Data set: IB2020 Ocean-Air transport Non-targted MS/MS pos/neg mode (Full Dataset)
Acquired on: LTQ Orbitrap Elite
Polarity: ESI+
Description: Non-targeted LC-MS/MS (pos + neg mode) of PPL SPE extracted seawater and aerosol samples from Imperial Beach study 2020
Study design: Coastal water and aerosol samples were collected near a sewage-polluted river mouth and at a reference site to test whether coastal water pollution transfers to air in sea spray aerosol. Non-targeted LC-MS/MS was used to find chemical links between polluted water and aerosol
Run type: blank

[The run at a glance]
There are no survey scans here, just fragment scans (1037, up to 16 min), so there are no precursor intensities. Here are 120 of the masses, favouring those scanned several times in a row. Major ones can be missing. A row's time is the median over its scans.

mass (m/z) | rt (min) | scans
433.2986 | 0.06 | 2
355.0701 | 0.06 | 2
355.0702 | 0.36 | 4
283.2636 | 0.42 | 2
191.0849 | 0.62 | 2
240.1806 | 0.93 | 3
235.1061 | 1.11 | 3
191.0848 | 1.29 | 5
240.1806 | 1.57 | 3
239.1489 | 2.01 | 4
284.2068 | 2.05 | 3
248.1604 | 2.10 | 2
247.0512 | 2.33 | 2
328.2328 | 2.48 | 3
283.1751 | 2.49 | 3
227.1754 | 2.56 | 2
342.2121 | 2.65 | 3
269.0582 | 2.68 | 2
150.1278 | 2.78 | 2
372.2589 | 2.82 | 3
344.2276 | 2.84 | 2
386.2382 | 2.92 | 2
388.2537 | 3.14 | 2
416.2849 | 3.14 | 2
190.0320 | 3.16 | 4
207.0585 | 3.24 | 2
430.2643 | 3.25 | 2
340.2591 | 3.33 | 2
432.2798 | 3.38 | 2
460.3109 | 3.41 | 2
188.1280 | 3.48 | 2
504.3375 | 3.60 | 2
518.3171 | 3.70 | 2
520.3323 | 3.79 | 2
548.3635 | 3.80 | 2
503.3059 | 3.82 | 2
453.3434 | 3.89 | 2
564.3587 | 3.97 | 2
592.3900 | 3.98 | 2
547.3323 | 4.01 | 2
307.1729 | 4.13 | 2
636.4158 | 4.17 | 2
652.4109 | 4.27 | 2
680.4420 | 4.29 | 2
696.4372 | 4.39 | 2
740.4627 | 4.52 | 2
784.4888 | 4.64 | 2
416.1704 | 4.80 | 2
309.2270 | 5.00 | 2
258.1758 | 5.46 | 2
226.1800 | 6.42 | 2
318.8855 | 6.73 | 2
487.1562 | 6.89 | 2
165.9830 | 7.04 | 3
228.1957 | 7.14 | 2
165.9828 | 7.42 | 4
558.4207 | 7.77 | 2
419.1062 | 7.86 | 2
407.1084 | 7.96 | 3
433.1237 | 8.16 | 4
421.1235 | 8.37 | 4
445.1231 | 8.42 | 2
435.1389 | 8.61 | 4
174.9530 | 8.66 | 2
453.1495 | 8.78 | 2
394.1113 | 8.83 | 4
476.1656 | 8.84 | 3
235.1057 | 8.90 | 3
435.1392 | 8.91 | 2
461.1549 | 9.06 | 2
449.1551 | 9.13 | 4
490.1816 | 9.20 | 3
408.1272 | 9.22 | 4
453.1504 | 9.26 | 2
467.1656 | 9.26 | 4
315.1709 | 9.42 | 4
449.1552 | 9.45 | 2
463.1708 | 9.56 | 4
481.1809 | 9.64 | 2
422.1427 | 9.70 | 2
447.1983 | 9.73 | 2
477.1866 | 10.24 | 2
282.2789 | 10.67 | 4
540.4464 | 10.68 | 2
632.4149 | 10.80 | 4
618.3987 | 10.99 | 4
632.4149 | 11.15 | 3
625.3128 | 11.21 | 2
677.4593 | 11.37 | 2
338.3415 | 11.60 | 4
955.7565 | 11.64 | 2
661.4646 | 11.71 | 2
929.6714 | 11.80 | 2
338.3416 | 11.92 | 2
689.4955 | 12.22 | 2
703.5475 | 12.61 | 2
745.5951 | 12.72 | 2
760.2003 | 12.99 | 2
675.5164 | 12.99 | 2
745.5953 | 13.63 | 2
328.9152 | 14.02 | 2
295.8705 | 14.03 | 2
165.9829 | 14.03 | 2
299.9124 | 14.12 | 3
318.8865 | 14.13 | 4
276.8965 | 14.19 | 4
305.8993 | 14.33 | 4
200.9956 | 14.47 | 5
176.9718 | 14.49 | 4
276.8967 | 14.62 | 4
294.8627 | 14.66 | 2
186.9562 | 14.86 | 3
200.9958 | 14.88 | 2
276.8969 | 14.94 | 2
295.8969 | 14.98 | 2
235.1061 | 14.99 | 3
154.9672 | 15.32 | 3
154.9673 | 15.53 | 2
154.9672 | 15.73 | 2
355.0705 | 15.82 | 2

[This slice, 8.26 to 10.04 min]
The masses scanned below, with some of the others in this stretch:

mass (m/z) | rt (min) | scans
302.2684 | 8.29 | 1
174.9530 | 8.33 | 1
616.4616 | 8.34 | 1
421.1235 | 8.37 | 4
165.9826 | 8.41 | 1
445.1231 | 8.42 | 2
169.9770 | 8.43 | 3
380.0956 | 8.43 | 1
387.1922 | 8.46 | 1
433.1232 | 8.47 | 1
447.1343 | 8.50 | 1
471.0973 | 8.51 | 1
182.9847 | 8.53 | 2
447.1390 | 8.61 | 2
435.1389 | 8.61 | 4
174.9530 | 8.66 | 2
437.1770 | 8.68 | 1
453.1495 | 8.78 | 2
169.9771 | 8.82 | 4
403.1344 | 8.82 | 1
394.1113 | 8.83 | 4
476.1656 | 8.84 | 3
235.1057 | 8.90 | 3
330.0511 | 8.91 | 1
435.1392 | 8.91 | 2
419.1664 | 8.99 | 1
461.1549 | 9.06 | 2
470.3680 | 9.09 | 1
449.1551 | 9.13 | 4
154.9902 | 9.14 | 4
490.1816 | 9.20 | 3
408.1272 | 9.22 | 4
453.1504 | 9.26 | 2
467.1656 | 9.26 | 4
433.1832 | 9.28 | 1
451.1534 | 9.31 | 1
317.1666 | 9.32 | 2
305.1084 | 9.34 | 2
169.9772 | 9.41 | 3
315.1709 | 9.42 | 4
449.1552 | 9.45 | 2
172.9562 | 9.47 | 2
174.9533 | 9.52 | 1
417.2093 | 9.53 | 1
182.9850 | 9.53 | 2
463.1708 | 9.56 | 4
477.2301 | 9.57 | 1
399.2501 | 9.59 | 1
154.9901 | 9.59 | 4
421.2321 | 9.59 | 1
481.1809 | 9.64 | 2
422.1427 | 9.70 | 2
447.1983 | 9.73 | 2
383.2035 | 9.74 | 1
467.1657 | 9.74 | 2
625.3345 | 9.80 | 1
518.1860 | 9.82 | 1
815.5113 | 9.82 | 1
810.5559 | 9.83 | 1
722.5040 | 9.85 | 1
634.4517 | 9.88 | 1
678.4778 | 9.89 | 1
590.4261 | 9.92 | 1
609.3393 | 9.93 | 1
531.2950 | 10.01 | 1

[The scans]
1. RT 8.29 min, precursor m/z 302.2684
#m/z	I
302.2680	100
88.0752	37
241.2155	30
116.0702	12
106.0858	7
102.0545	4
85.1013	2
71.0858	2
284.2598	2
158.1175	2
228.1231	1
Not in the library, but it fragments like Lauryl diethanolamide (CCCCCCCCCCCC(=O)N(CCO)CCO) offset by +14.0157 = +CH2. 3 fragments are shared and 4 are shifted. Ion C17H36NO3+, neutral C17H35NO3. The scaffold is a hypothesis.
Peak formulas, by exact mass: 71.0858 C5H11+; 85.1013 C6H13+; 88.0752 C4H10NO+; 106.0858 C4H12NO2+; 241.2155 C15H29O2+ (C2H7NO lost); 302.2680 C17H36NO3+ precursor

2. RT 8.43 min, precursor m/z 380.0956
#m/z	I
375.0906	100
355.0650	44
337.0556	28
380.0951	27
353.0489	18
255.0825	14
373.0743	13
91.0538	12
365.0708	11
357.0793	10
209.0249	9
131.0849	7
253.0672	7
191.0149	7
Formula: undetermined. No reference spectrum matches.

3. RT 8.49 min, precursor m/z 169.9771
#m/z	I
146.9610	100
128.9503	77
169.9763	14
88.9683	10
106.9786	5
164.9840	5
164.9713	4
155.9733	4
Reads as inorganic or metal-containing ion.

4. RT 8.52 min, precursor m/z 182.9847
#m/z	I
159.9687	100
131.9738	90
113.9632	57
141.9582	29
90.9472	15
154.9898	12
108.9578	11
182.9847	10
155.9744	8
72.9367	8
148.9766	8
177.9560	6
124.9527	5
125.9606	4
Reads as inorganic or metal-containing ion.

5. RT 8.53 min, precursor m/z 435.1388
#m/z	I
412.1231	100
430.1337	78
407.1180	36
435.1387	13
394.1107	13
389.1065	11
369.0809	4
Tentative composition C18H29KNaO8+. Another ion of the same compound would help confirm this. Much of the strong signal is not assigned to this ion.

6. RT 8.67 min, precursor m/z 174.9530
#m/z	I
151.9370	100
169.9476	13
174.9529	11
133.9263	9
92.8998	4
Reads as inorganic or metal-containing ion.

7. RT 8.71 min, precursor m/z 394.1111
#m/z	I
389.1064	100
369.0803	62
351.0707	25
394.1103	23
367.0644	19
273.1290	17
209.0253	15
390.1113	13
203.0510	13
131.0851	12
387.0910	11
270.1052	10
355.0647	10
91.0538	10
Formula: undetermined. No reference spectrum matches.

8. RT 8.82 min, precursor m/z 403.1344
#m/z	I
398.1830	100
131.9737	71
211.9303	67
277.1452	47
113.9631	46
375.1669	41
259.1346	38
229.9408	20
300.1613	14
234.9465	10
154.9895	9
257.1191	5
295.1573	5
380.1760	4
Likely iron adduct ion: FeC16H31N2O4S+.

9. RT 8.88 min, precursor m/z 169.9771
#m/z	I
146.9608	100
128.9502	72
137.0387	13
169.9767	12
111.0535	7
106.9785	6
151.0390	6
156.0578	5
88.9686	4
Reads as inorganic or metal-containing ion.

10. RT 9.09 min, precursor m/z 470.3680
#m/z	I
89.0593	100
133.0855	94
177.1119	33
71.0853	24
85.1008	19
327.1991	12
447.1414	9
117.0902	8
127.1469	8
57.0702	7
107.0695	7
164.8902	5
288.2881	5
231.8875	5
[M+NH4]+ of C23H48O8; a weak lead is CCCCCCCCCOCCOCCOCCOCCOCCOCCOCCO or something close to it. Class: Organooxygen compounds.
Ranked candidates for C23H48O8 [M+NH4]+: CCCCCCCCCOCCOCCOCCOCCOCCOCCOCCO 0.41; CCC(C)CCCCCOCCOCCOCCOCCOCCOCCOCCO (in silico) 0.03; CC(C)CCCCCCOCCOCCOCCOCCOCCOCCOCCO (in silico) 0.03; not listed 0.53
Peak formulas, by exact mass: 57.0702 C4H9+; 71.0853 C5H11+; 85.1008 C6H13+; 89.0593 C4H9O2+; 107.0695 C4H11O3+; 117.0902 C6H13O2+; 127.1469 C9H19+; 133.0855 C6H13O3+; 177.1119 C8H17O4+; 288.2881 C17H38NO2+

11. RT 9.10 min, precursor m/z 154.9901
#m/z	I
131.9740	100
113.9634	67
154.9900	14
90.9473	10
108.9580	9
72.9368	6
Reads as inorganic or metal-containing ion.

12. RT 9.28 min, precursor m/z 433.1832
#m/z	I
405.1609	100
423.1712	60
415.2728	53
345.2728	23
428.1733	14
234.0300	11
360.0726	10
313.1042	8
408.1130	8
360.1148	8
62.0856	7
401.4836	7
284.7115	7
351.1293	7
Tentative composition C21H30NaO8+. This scan alone may not settle the call. Much of the strong signal is not assigned to this ion.

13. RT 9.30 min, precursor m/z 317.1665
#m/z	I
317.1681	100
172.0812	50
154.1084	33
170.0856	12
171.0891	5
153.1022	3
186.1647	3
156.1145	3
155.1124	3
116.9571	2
Formula: undetermined. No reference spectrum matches.

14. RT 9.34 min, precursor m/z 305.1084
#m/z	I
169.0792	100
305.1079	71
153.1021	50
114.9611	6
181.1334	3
[M+H]+ of C12H21N2O3PS: diazinon, CCOP(=S)(OCC)Oc1cc(C)nc(C(C)C)n1. Class: Carboxylic acids and derivatives.
Ranked candidates for C12H21N2O3PS [M+H]+: diazinon, CCOP(=S)(OCC)Oc1cc(C)nc(C(C)C)n1 0.93; not listed 0.07
Peak formulas, by exact mass: 114.9611 H4O3PS+; 169.0792 C8H13N2S+; 305.1079 C12H22N2O3PS+ precursor

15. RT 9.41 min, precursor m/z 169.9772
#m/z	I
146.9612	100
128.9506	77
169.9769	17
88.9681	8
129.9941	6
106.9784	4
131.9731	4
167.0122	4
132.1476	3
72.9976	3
Reads as inorganic or metal-containing ion.

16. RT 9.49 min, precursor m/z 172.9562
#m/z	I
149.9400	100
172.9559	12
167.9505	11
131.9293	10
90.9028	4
Reads as inorganic or metal-containing ion.

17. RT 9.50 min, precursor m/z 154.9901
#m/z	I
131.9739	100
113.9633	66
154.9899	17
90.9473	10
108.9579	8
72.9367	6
Reads as inorganic or metal-containing ion.

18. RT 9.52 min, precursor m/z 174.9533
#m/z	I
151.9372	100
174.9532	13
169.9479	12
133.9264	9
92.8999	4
Reads as inorganic or metal-containing ion.

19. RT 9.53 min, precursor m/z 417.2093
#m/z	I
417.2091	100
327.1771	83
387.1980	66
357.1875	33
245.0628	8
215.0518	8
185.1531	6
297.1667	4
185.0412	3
Neutral losses: CH2O to 387.1980, C2H4O2 to 357.1875. Ranked ion formulas (unconfirmed): C24H33O4S+ 0.86. Under C24H33O4S+: assigned ions: 387.1980 C23H31O3S+, 357.1875 C22H29O2S+, 327.1771 C21H27OS+, 297.1667 C20H25S+, 245.0628 C14H13O2S+, 215.0518 C13H11OS+, 185.1531 C11H21O2+. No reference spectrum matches.

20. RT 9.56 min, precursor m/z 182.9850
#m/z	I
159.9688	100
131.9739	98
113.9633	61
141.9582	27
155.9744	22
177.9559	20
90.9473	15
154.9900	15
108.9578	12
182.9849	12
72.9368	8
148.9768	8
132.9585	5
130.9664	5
Reads as inorganic or metal-containing ion.

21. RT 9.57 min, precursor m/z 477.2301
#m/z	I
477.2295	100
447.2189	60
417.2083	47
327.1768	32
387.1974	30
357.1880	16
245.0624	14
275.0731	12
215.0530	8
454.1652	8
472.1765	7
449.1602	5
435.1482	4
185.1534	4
Tentative composition C20H38NaO11+.
Peak formulas, by exact mass: 185.1534 C11H21O2+; 245.0624 C8H14NaO7+; 275.0731 C9H16NaO8+; 327.1768 C15H28NaO6+; 357.1880 C16H30NaO7+; 387.1974 C17H32NaO8+ (C3H6O3 lost); 417.2083 C18H34NaO9+ (C2H4O2 lost); 447.2189 C19H36NaO10+ (CH2O lost); 477.2295 C20H38NaO11+ precursor

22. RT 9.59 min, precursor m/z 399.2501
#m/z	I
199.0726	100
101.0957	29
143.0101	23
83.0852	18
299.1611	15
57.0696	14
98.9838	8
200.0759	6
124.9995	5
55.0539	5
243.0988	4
C18H39O7P, seen as [M+H]+. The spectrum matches Tri(butoxyethyl)phosphate, CCCCOCCOP(=O)(OCCOCCCC)OCCOCCCC (MSI level 2). Class: Organic acids and derivatives / Organic phosphoric acids and derivatives.
Peak formulas, by exact mass: 57.0696 C4H9+; 83.0852 C6H11+; 98.9838 H4O4P+; 101.0957 C6H13O+; 124.9995 C2H6O4P+; 143.0101 C2H8O5P+; 199.0726 C6H16O5P+; 243.0988 C8H20O6P+; 299.1611 C12H28O6P+

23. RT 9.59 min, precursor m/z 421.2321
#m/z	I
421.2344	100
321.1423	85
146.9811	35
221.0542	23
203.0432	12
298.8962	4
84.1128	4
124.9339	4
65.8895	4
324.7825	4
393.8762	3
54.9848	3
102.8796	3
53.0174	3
Comes out with scan 22, and the two masses fit one molecule, C18H39O7P, as [M+H]+ there and [M+Na]+ here. Without that clue: Ranked ion formulas (unconfirmed): C18H39NaO7P+ 0.87. The first would be C18H39O7P as [M+Na]+. Under C18H39NaO7P+: fragment formulas: 321.1423 C12H27NaO6P+, 221.0542 C6H15NaO5P+, 203.0432 C6H13NaO4P+, 146.9811 C2H5NaO4P+. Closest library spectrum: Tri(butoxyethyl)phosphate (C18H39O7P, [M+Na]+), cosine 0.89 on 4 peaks; too weak to name it.

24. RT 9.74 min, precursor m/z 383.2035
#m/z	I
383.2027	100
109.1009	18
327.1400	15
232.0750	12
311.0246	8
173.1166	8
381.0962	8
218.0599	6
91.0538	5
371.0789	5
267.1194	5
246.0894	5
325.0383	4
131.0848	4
Tentatively Tributyl citrate, CCCCOC(=O)CC(O)(CC(=O)OCCCC)C(=O)OCCCC (C18H32O7, [M+Na]+).

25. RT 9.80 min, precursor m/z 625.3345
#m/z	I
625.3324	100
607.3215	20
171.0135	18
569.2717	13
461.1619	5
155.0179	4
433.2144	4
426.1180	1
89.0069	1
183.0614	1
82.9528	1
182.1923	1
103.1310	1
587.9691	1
Ion C31H54KO10+, likely [M+K]+ of C31H54O10; structure open. Another ion of the same compound would help confirm this.
Peak formulas, by exact mass: 82.9528 CKO2+; 569.2717 C27H46KO10+ (C4H8 lost); 607.3215 C31H52KO9+ (H2O lost); 625.3324 C31H54KO10+ precursor

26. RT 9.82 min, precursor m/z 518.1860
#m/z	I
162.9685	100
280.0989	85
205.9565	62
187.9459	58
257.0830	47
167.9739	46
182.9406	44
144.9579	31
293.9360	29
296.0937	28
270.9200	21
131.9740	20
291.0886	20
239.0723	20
Likely iron adduct ion: FeC16H38N4O11+.

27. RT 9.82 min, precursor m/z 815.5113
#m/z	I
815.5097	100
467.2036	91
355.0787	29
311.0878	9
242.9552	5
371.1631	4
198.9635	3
Composition C41H76NaO14+; not identified further. Another ion of the same compound would help confirm this.

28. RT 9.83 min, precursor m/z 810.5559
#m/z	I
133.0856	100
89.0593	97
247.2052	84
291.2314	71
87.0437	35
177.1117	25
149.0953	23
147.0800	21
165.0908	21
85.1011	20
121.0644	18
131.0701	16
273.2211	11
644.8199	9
[M+NH4]+ of C41H76O14; a weak lead is CCCCCCCCCc1ccc(OCCOCCOCCOCCOCCOCCOCCOCCOCCOCCOCCOCCOCCO)cc1 or something close to it.
Ranked candidates for C41H76O14 [M+NH4]+: CCCCCCCCCc1ccc(OCCOCCOCCOCCOCCOCCOCCOCCOCCOCCOCCOCCOCCO)cc1 0.23; CCCCCCC(C)(C)c1ccc(OCCOCCOCCOCCOCCOCCOCCOCCOCCOCCOCCOCCOCCO)cc1 0.05; CCC(C)CCC(CC)c1ccc(OCCOCCOCCOCCOCCOCCOCCOCCOCCOCCOCCOCCOCCO)cc1 0.05; CCCCCC(C)(CC)c1ccc(OCCOCCOCCOCCOCCOCCOCCOCCOCCOCCOCCOCCOCCO)cc1 0.03; not listed 0.64
Peak formulas, by exact mass: 85.1011 C6H13+; 87.0437 C4H7O2+; 89.0593 C4H9O2+; 121.0644 C8H9O+; 131.0701 C6H11O3+; 133.0856 C6H13O3+; 147.0800 C10H11O+; 149.0953 C10H13O+; 165.0908 C10H13O2+; 177.1117 C8H17O4+; 247.2052 C17H27O+; 273.2211 C19H29O+; 291.2314 C19H31O2+

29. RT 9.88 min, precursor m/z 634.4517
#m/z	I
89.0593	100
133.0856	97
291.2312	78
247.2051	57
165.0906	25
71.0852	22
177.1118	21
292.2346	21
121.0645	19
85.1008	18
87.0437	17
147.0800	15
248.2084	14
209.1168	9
[M+NH4]+ of Nonoxynol-9 (C33H60O10); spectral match. CCCCCCCCCc1ccc(OCCOCCOCCOCCOCCOCCOCCOCCOCCO)cc1. (Phenol ethers).
Peak formulas, by exact mass: 71.0852 C5H11+; 85.1008 C6H13+; 87.0437 C4H7O2+; 89.0593 C4H9O2+; 121.0645 C8H9O+; 133.0856 C6H13O3+; 147.0800 C10H11O+; 165.0906 C10H13O2+; 177.1118 C8H17O4+; 209.1168 C12H17O3+; 247.2051 C17H27O+; 291.2312 C19H31O2+

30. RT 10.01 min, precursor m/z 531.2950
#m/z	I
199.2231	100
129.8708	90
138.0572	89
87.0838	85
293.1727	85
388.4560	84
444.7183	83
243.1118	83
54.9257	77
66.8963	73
Tentative composition C30H43O8+.

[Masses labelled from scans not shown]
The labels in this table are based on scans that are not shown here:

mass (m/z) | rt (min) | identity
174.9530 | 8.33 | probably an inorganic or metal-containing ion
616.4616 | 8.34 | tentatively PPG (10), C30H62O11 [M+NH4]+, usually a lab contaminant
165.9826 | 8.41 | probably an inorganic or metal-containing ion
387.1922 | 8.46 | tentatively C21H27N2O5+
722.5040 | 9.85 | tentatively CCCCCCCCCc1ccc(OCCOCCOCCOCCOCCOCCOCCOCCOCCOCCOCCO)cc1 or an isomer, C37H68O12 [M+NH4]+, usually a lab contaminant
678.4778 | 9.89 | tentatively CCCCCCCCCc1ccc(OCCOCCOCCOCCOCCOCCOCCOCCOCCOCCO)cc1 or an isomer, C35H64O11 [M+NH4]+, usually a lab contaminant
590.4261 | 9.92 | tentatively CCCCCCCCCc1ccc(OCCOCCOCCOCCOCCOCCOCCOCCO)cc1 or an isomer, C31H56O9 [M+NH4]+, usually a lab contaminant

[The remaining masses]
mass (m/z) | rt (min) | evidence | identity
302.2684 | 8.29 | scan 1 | C17H36NO3+
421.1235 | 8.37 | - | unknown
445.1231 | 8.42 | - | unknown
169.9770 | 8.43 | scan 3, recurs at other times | probably an inorganic or metal-containing ion (perhaps background, or a peak's tail)
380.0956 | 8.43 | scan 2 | unknown
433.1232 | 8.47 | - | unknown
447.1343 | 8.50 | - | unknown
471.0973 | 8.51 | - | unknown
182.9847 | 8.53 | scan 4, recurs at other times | probably an inorganic or metal-containing ion (perhaps background, or a peak's tail)
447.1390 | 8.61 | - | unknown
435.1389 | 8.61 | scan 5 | tentatively C18H29KNaO8+ (the spectrum may be mixed)
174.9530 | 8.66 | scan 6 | probably an inorganic or metal-containing ion
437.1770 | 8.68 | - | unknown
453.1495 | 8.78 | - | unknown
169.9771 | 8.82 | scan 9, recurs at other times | probably an inorganic or metal-containing ion (perhaps background, or a peak's tail)
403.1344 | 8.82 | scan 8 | probably an iron adduct ion
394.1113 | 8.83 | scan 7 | unknown
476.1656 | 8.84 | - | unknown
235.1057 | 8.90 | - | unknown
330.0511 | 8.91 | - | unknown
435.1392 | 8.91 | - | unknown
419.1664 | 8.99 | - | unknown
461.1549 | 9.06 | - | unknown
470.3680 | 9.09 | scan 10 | tentatively CCCCCCCCCOCCOCCOCCOCCOCCOCCOCCO or an isomer, C23H48O8 [M+NH4]+, usually a lab contaminant
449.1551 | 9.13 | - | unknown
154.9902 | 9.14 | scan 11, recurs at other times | probably an inorganic or metal-containing ion (perhaps background, or a peak's tail)
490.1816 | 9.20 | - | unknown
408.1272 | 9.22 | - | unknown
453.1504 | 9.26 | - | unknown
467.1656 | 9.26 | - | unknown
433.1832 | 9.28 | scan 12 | tentatively C21H30NaO8+ (the spectrum may be mixed)
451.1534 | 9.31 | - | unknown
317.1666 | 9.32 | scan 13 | unknown
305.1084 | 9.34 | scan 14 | diazinon, C12H21N2O3PS [M+H]+
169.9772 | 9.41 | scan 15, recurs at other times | probably an inorganic or metal-containing ion (perhaps background, or a peak's tail)
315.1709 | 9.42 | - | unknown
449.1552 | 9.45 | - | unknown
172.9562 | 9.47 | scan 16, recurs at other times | probably an inorganic or metal-containing ion (perhaps background, or a peak's tail)
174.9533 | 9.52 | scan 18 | probably an inorganic or metal-containing ion
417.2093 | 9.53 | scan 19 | unknown
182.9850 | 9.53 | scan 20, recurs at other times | probably an inorganic or metal-containing ion (perhaps background, or a peak's tail)
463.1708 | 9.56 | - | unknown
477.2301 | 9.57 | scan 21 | tentatively C20H38NaO11+
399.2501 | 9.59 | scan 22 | putatively Tri(butoxyethyl)phosphate, C18H39O7P [M+H]+, usually a lab contaminant
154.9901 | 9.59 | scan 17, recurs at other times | probably an inorganic or metal-containing ion (perhaps background, or a peak's tail)
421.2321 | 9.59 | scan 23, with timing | probably [M+Na]+ of the molecule that gives 399.2501 (putatively Tri(butoxyethyl)phosphate), usually a lab contaminant
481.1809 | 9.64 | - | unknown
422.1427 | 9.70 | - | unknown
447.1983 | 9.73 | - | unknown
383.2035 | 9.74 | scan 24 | tentatively Tributyl citrate, C18H32O7 [M+Na]+, usually a lab contaminant
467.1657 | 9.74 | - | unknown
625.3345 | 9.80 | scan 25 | probably C31H54O10 [M+K]+
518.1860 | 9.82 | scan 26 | probably an iron adduct ion
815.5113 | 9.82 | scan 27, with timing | probably [M+Na]+ of the molecule that gives 810.5559 (C41H76O14), usually a lab contaminant
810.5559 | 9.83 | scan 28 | tentatively CCCCCCCCCc1ccc(OCCOCCOCCOCCOCCOCCOCCOCCOCCOCCOCCOCCOCCO)cc1 or an isomer, C41H76O14 [M+NH4]+, usually a lab contaminant
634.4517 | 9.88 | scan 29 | putatively Nonoxynol-9, C33H60O10 [M+NH4]+, usually a lab contaminant
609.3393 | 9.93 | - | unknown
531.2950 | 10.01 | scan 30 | tentatively C30H43O8+

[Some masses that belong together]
- At 9.59 min, 2 masses probably come from one molecule, putatively Tri(butoxyethyl)phosphate (C18H39O7P), usually a lab contaminant: 399.2501 [M+H]+ and 421.2321 [M+Na]+.
- At 9.83 min, 2 masses probably come from one molecule, tentatively CCCCCCCCCc1ccc(OCCOCCOCCOCCOCCOCCOCCOCCOCCOCCOCCOCCOCCO)cc1 or an isomer (C41H76O14), usually a lab contaminant: 810.5559 [M+NH4]+ and 815.5113 [M+Na]+.